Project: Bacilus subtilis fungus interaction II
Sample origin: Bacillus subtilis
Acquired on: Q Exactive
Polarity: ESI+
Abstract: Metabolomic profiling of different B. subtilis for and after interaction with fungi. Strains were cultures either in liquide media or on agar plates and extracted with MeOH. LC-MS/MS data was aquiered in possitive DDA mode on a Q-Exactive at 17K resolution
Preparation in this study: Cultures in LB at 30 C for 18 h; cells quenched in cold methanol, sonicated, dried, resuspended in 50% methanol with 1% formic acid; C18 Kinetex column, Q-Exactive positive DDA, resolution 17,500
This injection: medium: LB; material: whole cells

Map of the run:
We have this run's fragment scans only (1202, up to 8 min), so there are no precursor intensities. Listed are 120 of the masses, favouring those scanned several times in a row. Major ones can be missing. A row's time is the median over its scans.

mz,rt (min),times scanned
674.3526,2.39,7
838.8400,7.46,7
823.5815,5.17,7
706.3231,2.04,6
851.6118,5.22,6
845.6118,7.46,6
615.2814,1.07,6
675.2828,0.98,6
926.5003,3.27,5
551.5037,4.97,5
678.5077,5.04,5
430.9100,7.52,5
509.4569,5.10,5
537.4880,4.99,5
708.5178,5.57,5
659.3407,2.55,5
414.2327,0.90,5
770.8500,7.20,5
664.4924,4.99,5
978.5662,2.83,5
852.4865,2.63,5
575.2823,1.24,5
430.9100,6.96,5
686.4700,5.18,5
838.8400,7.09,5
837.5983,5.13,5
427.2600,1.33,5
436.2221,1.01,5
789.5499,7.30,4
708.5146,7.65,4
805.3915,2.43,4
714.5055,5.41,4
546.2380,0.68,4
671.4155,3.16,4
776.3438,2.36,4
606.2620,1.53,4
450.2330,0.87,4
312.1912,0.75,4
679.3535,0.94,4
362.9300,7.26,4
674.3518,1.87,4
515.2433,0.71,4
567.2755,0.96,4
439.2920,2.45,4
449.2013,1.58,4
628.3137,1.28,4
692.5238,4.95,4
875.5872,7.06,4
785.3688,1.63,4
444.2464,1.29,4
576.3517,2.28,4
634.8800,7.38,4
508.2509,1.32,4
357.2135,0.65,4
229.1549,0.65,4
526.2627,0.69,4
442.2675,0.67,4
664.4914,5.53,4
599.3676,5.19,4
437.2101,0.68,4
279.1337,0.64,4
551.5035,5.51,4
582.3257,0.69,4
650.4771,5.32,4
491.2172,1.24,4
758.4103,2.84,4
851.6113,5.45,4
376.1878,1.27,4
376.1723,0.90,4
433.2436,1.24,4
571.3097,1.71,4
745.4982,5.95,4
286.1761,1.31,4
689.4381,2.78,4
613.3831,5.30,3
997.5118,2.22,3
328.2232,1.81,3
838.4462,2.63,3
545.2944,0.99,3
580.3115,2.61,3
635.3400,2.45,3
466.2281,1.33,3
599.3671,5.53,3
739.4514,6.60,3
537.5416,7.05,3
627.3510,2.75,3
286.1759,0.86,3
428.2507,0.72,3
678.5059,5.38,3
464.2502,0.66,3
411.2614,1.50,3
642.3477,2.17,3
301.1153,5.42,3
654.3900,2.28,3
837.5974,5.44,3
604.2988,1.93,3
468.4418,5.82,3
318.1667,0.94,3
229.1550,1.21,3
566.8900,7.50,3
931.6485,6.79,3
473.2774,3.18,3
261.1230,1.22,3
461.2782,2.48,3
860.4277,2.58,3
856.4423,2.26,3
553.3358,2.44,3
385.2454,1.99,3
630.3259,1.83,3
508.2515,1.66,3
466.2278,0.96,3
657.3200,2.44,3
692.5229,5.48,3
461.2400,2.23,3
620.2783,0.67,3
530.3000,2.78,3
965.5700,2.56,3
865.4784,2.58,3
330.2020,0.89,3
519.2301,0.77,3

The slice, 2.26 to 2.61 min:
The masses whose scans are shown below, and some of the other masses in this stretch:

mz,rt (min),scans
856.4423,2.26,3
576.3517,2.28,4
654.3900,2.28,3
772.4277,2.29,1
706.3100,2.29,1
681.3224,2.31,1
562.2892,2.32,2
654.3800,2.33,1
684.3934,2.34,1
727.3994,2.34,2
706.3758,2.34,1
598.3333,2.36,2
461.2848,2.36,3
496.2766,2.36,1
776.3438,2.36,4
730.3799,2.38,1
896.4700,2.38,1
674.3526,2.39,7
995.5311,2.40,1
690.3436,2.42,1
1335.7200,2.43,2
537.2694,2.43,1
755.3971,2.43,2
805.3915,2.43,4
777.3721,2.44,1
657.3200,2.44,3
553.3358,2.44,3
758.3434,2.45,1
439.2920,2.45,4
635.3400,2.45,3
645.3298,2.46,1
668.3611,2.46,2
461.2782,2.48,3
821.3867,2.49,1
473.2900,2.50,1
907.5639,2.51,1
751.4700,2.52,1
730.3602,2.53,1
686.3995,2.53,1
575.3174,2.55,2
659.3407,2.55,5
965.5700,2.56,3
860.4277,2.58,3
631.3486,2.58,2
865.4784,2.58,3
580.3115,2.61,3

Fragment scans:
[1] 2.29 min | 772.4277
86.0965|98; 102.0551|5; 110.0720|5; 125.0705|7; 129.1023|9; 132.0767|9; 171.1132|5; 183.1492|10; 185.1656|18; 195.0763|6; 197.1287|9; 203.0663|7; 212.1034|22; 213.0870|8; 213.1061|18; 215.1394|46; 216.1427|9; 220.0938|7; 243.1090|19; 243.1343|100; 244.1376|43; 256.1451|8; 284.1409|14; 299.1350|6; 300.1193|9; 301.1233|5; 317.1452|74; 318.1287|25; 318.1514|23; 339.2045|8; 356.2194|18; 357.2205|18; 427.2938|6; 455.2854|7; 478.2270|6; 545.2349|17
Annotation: Low-mass fragments fit 171.1132 C8H15N2O2+, 129.1023 C6H13N2O+, 86.0965 C5H12N+. Commonly read as 86.0965 (leucine or isoleucine immonium), though other structures fit.

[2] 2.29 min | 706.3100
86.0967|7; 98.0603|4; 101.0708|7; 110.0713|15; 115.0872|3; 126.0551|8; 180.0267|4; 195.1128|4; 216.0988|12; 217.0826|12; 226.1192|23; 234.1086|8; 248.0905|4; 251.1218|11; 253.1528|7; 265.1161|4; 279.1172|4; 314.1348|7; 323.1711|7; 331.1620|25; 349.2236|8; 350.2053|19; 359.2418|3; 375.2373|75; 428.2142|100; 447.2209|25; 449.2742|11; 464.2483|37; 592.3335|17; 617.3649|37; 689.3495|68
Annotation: Low-mass fragments fit 126.0551 C6H8NO2+, 110.0713 C5H8N3+, 101.0708 C4H9N2O+, 86.0967 C5H12N+. Commonly read as 110.0713 (histidine immonium), though other structures fit.

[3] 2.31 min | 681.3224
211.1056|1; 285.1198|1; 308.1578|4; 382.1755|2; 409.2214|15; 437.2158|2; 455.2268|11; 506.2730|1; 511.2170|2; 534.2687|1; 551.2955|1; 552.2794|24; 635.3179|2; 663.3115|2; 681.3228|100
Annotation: Tentatively CC(NC(=O)C(N)C(C)C)C(=O)N1CCCC1C(=O)NC(Cc1ccccc1)C(=O)N1CCCC1C(=O)NC(CCC(=O)O)C(=O)O or a related isomer (C32H46N6O9, [M+Na]+).
Ranked candidates for C32H46N6O9 [M+Na]+:
- CC(NC(=O)C(N)C(C)C)C(=O)N1CCCC1C(=O)NC(Cc1ccccc1)C(=O)N1CCCC1C(=O)NC(CCC(=O)O)C(=O)O, p=0.35
- none of these, p=0.65
Assigned peaks:
- 211.1056 C8H16N2NaO3+
- 552.2794 C27H39N5NaO6+
- 635.3179 C31H44N6NaO7+ (loss of CH2O2)
- 663.3115 C32H44N6NaO8+ (loss of H2O)
- 681.3228 C32H46N6NaO9+ precursor

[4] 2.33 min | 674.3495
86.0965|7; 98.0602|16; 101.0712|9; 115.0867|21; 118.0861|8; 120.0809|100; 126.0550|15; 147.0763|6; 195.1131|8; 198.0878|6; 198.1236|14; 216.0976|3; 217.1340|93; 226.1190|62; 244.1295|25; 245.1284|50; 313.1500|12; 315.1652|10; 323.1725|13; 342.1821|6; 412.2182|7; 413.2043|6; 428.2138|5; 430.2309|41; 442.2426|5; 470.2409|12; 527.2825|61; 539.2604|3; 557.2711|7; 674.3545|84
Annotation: [M+H]+ of C32H47N7O9; probably CC(C)C(NC(=O)C(CO)NC(=O)C(CCC(N)=O)NC(=O)C1CCCN1C(=O)C1CCCN1C(=O)C(N)Cc1ccccc1)C(=O)O or a near isomer. Likely class: Polypeptides.
Assigned peaks:
- 86.0965 C5H12N+
- 98.0602 C5H8NO+
- 101.0712 C4H9N2O+
- 115.0867 C5H11N2O+
- 118.0861 C5H12NO2+
- 120.0809 C8H10N+
- 126.0550 C6H8NO2+
- 147.0763 C5H11N2O3+
- 195.1131 C10H15N2O2+
- 198.0878 C8H12N3O3+
- 198.1236 C9H16N3O2+
- 217.1340 C13H17N2O+
- 226.1190 C10H16N3O3+
- 244.1295 C10H18N3O4+
- 245.1284 C14H17N2O2+
- 323.1725 C15H23N4O4+
- 342.1821 C19H24N3O3+
- 412.2182 C18H30N5O6+
- 413.2043 C18H29N4O7+
- 428.2138 C18H30N5O7+
- 430.2309 C18H32N5O7+
- 527.2825 C23H39N6O8+
- 557.2711 C27H37N6O7+
- 674.3545 C32H48N7O9+ precursor

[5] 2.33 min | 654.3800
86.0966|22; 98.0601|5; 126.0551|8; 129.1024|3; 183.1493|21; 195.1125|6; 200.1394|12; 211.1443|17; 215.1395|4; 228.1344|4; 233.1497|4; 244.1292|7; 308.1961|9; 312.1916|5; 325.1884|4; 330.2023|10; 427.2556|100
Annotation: Tentatively CCC(C)C(NC(=O)C(N)CC(N)=O)C(=O)N1CCCC1C(=O)N1CCCC1C(=O)NC(CC(C)C)C(=O)NC(C(=O)O)C(C)O or a related isomer (C30H51N7O9, [M+H]+). Likely class: Polypeptides.
Ranked candidates for C30H51N7O9 [M+H]+:
- CCC(C)C(NC(=O)C(N)CC(N)=O)C(=O)N1CCCC1C(=O)N1CCCC1C(=O)NC(CC(C)C)C(=O)NC(C(=O)O)C(C)O, p=0.37
- CC(C)CC(NC(=O)C1CCCN1C(=O)C1CCCN1C(=O)C(CC(C)C)NC(=O)C(N)CC(N)=O)C(=O)NC(C(=O)O)C(C)O, p=0.06
- none of these, p=0.57
Assigned peaks:
- 86.0966 C5H12N+
- 98.0601 C5H8NO+
- 126.0551 C6H8NO2+
- 183.1493 C10H19N2O+
- 195.1125 C10H15N2O2+
- 200.1394 C9H18N3O2+
- 211.1443 C11H19N2O2+
- 228.1344 C10H18N3O3+
- 233.1497 C10H21N2O4+
- 244.1292 C10H18N3O4+
- 312.1916 C15H26N3O4+
- 330.2023 C15H28N3O5+
- 427.2556 C20H35N4O6+

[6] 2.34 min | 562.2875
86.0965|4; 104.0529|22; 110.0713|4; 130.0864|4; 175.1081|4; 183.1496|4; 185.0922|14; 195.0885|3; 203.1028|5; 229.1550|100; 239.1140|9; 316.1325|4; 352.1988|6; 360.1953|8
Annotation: Ion formula probably C24H44N5O8S+.
Assigned peaks:
- 86.0965 C5H12N+
- 104.0529 C4H10NS+
- 110.0713 C5H8N3+
- 185.0922 C8H13N2O3+
- 203.1028 C8H15N2O4+
- 229.1550 C11H21N2O3+
- 316.1325 C13H22N3O4S+
- 360.1953 C16H30N3O4S+

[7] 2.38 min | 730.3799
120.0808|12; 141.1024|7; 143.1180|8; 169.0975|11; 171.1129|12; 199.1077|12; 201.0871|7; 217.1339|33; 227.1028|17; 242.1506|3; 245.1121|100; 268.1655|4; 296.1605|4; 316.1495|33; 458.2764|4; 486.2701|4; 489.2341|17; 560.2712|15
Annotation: Likely formula C35H51N7O10 ([M+H]+, ion C35H52N7O10+).
Assigned peaks:
- 120.0808 C8H10N+
- 141.1024 C7H13N2O+
- 143.1180 C7H15N2O+
- 169.0975 C8H13N2O2+
- 171.1129 C8H15N2O2+
- 199.1077 C9H15N2O3+
- 201.0871 C8H13N2O4+
- 217.1339 C13H17N2O+
- 227.1028 C10H15N2O4+
- 245.1121 C8H15N5O4+•
- 268.1655 C13H22N3O3+
- 489.2341 C24H33N4O7+
- 560.2712 C27H38N5O8+

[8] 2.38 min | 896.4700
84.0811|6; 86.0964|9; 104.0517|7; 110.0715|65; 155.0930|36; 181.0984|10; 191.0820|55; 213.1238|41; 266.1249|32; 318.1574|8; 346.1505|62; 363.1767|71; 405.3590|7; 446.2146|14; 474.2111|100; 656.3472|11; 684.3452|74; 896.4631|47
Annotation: Low-mass fragments fit 155.0930 C6H11N4O+, 110.0715 C5H8N3+, 86.0964 C5H12N+, 84.0811 C5H10N+. Commonly read as 110.0715 (histidine immonium), though other structures fit.

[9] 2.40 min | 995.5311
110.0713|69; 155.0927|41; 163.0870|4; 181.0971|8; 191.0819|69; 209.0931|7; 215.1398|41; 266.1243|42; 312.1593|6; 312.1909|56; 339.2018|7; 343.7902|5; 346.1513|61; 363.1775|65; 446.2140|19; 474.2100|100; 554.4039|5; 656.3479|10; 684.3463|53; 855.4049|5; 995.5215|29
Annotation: Low-mass fragments fit 155.0927 C6H11N4O+, 110.0713 C5H8N3+. Commonly read as 110.0713 (histidine immonium), though other structures fit.

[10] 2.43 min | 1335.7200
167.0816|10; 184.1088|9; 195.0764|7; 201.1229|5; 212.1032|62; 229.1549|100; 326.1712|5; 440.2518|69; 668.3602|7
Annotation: Ion formula probably C60H99N14O20+.
Assigned peaks:
- 167.0816 C8H11N2O2+
- 184.1088 C8H14N3O2+
- 195.0764 C9H11N2O3+
- 201.1229 C9H17N2O3+
- 212.1032 C9H14N3O3+
- 229.1549 C11H21N2O3+

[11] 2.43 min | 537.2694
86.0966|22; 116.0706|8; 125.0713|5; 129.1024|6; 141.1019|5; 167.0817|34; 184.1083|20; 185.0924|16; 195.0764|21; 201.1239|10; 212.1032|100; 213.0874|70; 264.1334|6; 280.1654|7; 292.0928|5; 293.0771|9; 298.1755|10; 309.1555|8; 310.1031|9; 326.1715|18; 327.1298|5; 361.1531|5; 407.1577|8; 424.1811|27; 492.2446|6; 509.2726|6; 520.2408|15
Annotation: Likely formula C24H36N6O8 ([M+H]+, ion C24H37N6O8+). This scan alone may not settle the call.
Assigned peaks:
- 86.0966 C5H12N+
- 116.0706 C5H10NO2+
- 125.0713 C6H9N2O+
- 129.1024 C6H13N2O+
- 141.1019 C7H13N2O+
- 167.0817 C8H11N2O2+
- 184.1083 C8H14N3O2+
- 185.0924 C8H13N2O3+
- 195.0764 C9H11N2O3+
- 201.1239 C9H17N2O3+
- 212.1032 C9H14N3O3+
- 213.0874 C9H13N2O4+
- 280.1654 C14H22N3O3+
- 292.0928 C13H14N3O5+
- 298.1755 C14H24N3O4+
- 310.1031 C13H16N3O6+
- 326.1715 C15H24N3O5+
- 327.1298 C13H19N4O6+
- 407.1577 C18H23N4O7+
- 424.1811 C18H26N5O7+
- 492.2446 C23H34N5O7+ (loss of CH3NO)
- 509.2726 C23H37N6O7+ (loss of CO)
- 520.2408 C24H34N5O8+ (loss of NH3)

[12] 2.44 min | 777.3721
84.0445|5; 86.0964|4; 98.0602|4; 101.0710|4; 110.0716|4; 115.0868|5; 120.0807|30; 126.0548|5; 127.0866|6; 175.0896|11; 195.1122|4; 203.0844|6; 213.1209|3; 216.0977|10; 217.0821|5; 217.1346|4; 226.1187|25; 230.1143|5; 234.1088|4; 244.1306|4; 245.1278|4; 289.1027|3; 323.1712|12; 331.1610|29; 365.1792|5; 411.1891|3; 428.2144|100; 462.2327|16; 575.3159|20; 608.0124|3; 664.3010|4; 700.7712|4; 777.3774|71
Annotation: Ion formula probably C33H54N8NaO12+. This scan alone may not settle the call.
Assigned peaks:
- 84.0445 C4H6NO+
- 86.0964 C5H12N+
- 98.0602 C5H8NO+
- 101.0710 C4H9N2O+
- 110.0716 C5H8N3+
- 115.0868 C5H11N2O+
- 120.0807 C8H10N+
- 126.0548 C6H8NO2+
- 127.0866 C6H11N2O+
- 195.1122 C10H15N2O2+
- 217.1346 C13H17N2O+
- 226.1187 C10H16N3O3+
- 777.3774 C33H54N8NaO12+ precursor

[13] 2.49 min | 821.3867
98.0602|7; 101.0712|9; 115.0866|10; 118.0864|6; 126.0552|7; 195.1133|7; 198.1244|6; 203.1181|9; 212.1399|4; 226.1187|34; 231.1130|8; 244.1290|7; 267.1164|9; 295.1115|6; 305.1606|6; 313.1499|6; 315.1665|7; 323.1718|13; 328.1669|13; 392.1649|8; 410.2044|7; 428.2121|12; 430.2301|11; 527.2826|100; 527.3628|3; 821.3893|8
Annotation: Low-mass fragments fit 126.0552 C6H8NO2+, 118.0864 C5H12NO2+, 115.0866 C5H11N2O+, 101.0712 C4H9N2O+, 98.0602 C5H8NO+.

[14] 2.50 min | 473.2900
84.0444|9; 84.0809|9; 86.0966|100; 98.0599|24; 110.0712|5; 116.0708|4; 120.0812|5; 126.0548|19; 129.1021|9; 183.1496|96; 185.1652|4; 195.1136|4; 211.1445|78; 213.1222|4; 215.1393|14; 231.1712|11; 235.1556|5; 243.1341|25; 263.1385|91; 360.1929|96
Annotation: Low-mass fragments fit 110.0712 C5H8N3+, 86.0966 C5H12N+, 84.0809 C5H10N+, 84.0444 C4H6NO+. Commonly read as 86.0966 (leucine or isoleucine immonium), though other structures fit.

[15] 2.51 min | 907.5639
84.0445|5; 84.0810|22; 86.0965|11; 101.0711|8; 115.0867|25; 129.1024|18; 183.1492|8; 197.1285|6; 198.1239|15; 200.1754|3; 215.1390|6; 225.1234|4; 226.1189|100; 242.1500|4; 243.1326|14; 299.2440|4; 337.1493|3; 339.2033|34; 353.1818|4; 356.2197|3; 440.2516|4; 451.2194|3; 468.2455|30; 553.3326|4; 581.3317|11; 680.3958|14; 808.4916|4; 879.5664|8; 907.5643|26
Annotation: Likely formula C43H74N10O11 ([M+H]+, ion C43H75N10O11+). Likely class: Carboxylic acids and derivatives.
Assigned peaks:
- 84.0445 C4H6NO+
- 84.0810 C5H10N+
- 86.0965 C5H12N+
- 101.0711 C4H9N2O+
- 115.0867 C5H11N2O+
- 129.1024 C6H13N2O+
- 183.1492 C10H19N2O+
- 197.1285 C10H17N2O2+
- 198.1239 C9H16N3O2+
- 215.1390 C10H19N2O3+
- 225.1234 C11H17N2O3+
- 226.1189 C10H16N3O3+
- 879.5664 C42H75N10O10+ (loss of CO)
- 907.5643 C43H75N10O11+ precursor

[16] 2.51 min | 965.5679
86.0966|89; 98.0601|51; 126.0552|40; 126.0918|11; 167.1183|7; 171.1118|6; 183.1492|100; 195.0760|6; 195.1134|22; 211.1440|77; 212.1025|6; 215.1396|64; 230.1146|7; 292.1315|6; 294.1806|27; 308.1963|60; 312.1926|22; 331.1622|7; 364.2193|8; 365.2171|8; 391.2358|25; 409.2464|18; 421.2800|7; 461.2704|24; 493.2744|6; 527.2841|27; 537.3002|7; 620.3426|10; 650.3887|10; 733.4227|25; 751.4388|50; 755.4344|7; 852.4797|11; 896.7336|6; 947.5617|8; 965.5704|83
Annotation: Ion formula probably C45H77N10O13+.
Assigned peaks:
- 86.0966 C5H12N+
- 98.0601 C5H8NO+
- 126.0552 C6H8NO2+
- 126.0918 C7H12NO+
- 167.1183 C9H15N2O+
- 183.1492 C10H19N2O+
- 195.0760 C9H11N2O3+
- 195.1134 C10H15N2O2+
- 211.1440 C11H19N2O2+
- 212.1025 C9H14N3O3+
- 215.1396 C10H19N2O3+
- 294.1806 C15H24N3O3+
- 308.1963 C16H26N3O3+
- 852.4797 C39H66N9O12+
- 947.5617 C45H75N10O12+ (loss of H2O)
- 965.5704 C45H77N10O13+ precursor

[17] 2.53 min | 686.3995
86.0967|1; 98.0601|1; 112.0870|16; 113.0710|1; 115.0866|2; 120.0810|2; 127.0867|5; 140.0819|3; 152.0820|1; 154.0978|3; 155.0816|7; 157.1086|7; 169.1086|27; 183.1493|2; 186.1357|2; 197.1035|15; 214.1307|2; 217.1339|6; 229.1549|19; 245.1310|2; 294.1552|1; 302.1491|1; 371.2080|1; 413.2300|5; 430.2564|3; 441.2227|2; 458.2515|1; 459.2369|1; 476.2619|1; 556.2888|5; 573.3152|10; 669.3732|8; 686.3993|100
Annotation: Tentatively CCC(C)C(NC(=O)C1CCCN1C(=O)C(Cc1ccccc1)NC(=O)C1CCCN1C(=O)CNC(=O)C(N)CCCNC(=N)N)C(=O)O or a related isomer (C33H51N9O7, [M+H]+). Likely class: Polypeptides.
Assigned peaks:
- 98.0601 C5H8NO+
- 112.0870 C5H10N3+
- 113.0710 C5H9N2O+
- 115.0866 C5H11N2O+
- 120.0810 C8H10N+
- 127.0867 C6H11N2O+
- 140.0819 C6H10N3O+
- 154.0978 C7H12N3O+
- 155.0816 C7H11N2O2+
- 157.1086 C6H13N4O+
- 169.1086 C7H13N4O+
- 183.1493 C10H19N2O+
- 186.1357 C7H16N5O+
- 197.1035 C8H13N4O2+
- 214.1307 C8H16N5O2+
- 217.1339 C13H17N2O+
- 229.1549 C11H21N2O3+
- 458.2515 C22H32N7O4+
- 476.2619 C22H34N7O5+
- 556.2888 C27H38N7O6+
- 573.3152 C27H41N8O6+
- 669.3732 C33H49N8O7+ (loss of NH3)
- 686.3993 C33H52N9O7+ precursor

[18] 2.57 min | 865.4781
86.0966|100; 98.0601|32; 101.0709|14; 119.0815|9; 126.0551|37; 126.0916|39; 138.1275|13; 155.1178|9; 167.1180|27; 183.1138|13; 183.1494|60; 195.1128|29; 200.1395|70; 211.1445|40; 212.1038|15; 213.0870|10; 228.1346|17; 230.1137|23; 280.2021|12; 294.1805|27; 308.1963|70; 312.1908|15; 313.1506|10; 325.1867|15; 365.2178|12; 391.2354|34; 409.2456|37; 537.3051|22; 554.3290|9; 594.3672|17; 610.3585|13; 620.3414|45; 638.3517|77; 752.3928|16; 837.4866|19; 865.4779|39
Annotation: Low-mass fragments fit 167.1180 C9H15N2O+, 138.1275 C9H16N+, 126.0916 C7H12NO+, 126.0551 C6H8NO2+, 119.0815 C4H11N2O2+, 101.0709 C4H9N2O+, 98.0601 C5H8NO+, 86.0966 C5H12N+. Commonly read as 86.0966 (leucine or isoleucine immonium), though other structures fit.

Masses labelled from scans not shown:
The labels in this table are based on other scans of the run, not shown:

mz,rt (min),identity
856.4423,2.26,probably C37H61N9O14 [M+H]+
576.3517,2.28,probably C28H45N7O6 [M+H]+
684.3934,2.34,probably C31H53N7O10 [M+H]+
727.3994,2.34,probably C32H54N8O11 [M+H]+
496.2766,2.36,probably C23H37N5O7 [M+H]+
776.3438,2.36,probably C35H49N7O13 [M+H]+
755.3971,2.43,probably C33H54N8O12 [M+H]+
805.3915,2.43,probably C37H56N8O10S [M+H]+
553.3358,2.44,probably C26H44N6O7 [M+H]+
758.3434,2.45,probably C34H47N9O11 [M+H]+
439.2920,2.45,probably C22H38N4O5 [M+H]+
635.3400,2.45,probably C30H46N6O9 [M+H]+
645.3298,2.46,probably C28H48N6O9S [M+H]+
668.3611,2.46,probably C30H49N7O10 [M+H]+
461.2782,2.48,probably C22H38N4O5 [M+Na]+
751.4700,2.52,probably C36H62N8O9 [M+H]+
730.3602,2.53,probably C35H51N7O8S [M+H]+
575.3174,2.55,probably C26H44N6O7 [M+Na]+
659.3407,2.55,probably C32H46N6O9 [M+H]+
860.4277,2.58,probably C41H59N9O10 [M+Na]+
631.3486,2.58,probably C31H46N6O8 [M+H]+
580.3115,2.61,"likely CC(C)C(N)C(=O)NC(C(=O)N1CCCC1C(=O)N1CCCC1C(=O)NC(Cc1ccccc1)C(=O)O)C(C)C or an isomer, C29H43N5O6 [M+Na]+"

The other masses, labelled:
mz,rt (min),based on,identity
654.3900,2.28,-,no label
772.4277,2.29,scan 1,no label
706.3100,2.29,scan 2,no label
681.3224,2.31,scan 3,"tentatively CC(NC(=O)C(N)C(C)C)C(=O)N1CCCC1C(=O)NC(Cc1ccccc1)C(=O)N1CCCC1C(=O)NC(CCC(=O)O)C(=O)O or an isomer, C32H46N6O9 [M+Na]+"
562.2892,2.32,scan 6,tentatively C24H44N5O8S+
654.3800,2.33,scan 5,"tentatively CCC(C)C(NC(=O)C(N)CC(N)=O)C(=O)N1CCCC1C(=O)N1CCCC1C(=O)NC(CC(C)C)C(=O)NC(C(=O)O)C(C)O or an isomer, C30H51N7O9 [M+H]+"
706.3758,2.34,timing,probably [M+Na]+ of the molecule that gives 684.3934 (C31H53N7O10)
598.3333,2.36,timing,probably [M+Na]+ of the molecule that gives 576.3517 (C28H45N7O6)
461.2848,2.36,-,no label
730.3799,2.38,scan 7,probably C35H51N7O10 [M+H]+
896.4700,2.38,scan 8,no label
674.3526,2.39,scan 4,"likely CC(C)C(NC(=O)C(CO)NC(=O)C(CCC(N)=O)NC(=O)C1CCCN1C(=O)C1CCCN1C(=O)C(N)Cc1ccccc1)C(=O)O or an isomer, C32H47N7O9 [M+H]+"
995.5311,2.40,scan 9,no label
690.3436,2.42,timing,probably [M+Na]+ of the molecule that gives 668.3611 (C30H49N7O10)
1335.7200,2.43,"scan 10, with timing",probably [2M+H]+ of the molecule that gives 668.3611 (C30H49N7O10)
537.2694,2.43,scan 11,probably C24H36N6O8 [M+H]+
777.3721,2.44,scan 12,tentatively C33H54N8NaO12+
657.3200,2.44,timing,probably [M+Na]+ of the molecule that gives 635.3400 (C30H46N6O9)
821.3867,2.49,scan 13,no label
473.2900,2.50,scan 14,no label
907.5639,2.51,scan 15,probably C43H74N10O11 [M+H]+
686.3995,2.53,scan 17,"tentatively CCC(C)C(NC(=O)C1CCCN1C(=O)C(Cc1ccccc1)NC(=O)C1CCCN1C(=O)CNC(=O)C(N)CCCNC(=N)N)C(=O)O or an isomer, C33H51N9O7 [M+H]+"
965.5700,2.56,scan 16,tentatively C45H77N10O13+
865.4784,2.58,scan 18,no label

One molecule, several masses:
- At 2.28 min, 2 masses probably come from one molecule, C28H45N7O6: 576.3517 [M+H]+ and 598.3333 [M+Na]+.
- At 2.34 min, 2 masses probably come from one molecule, C31H53N7O10: 684.3934 [M+H]+ and 706.3758 [M+Na]+.
- At 2.45 min, 2 masses probably come from one molecule, C30H46N6O9: 635.3400 [M+H]+ and 657.3200 [M+Na]+.
- At 2.46 min, 3 masses probably come from one molecule, C30H49N7O10: 668.3611 [M+H]+, 690.3436 [M+Na]+ and 1335.7200 [2M+H]+.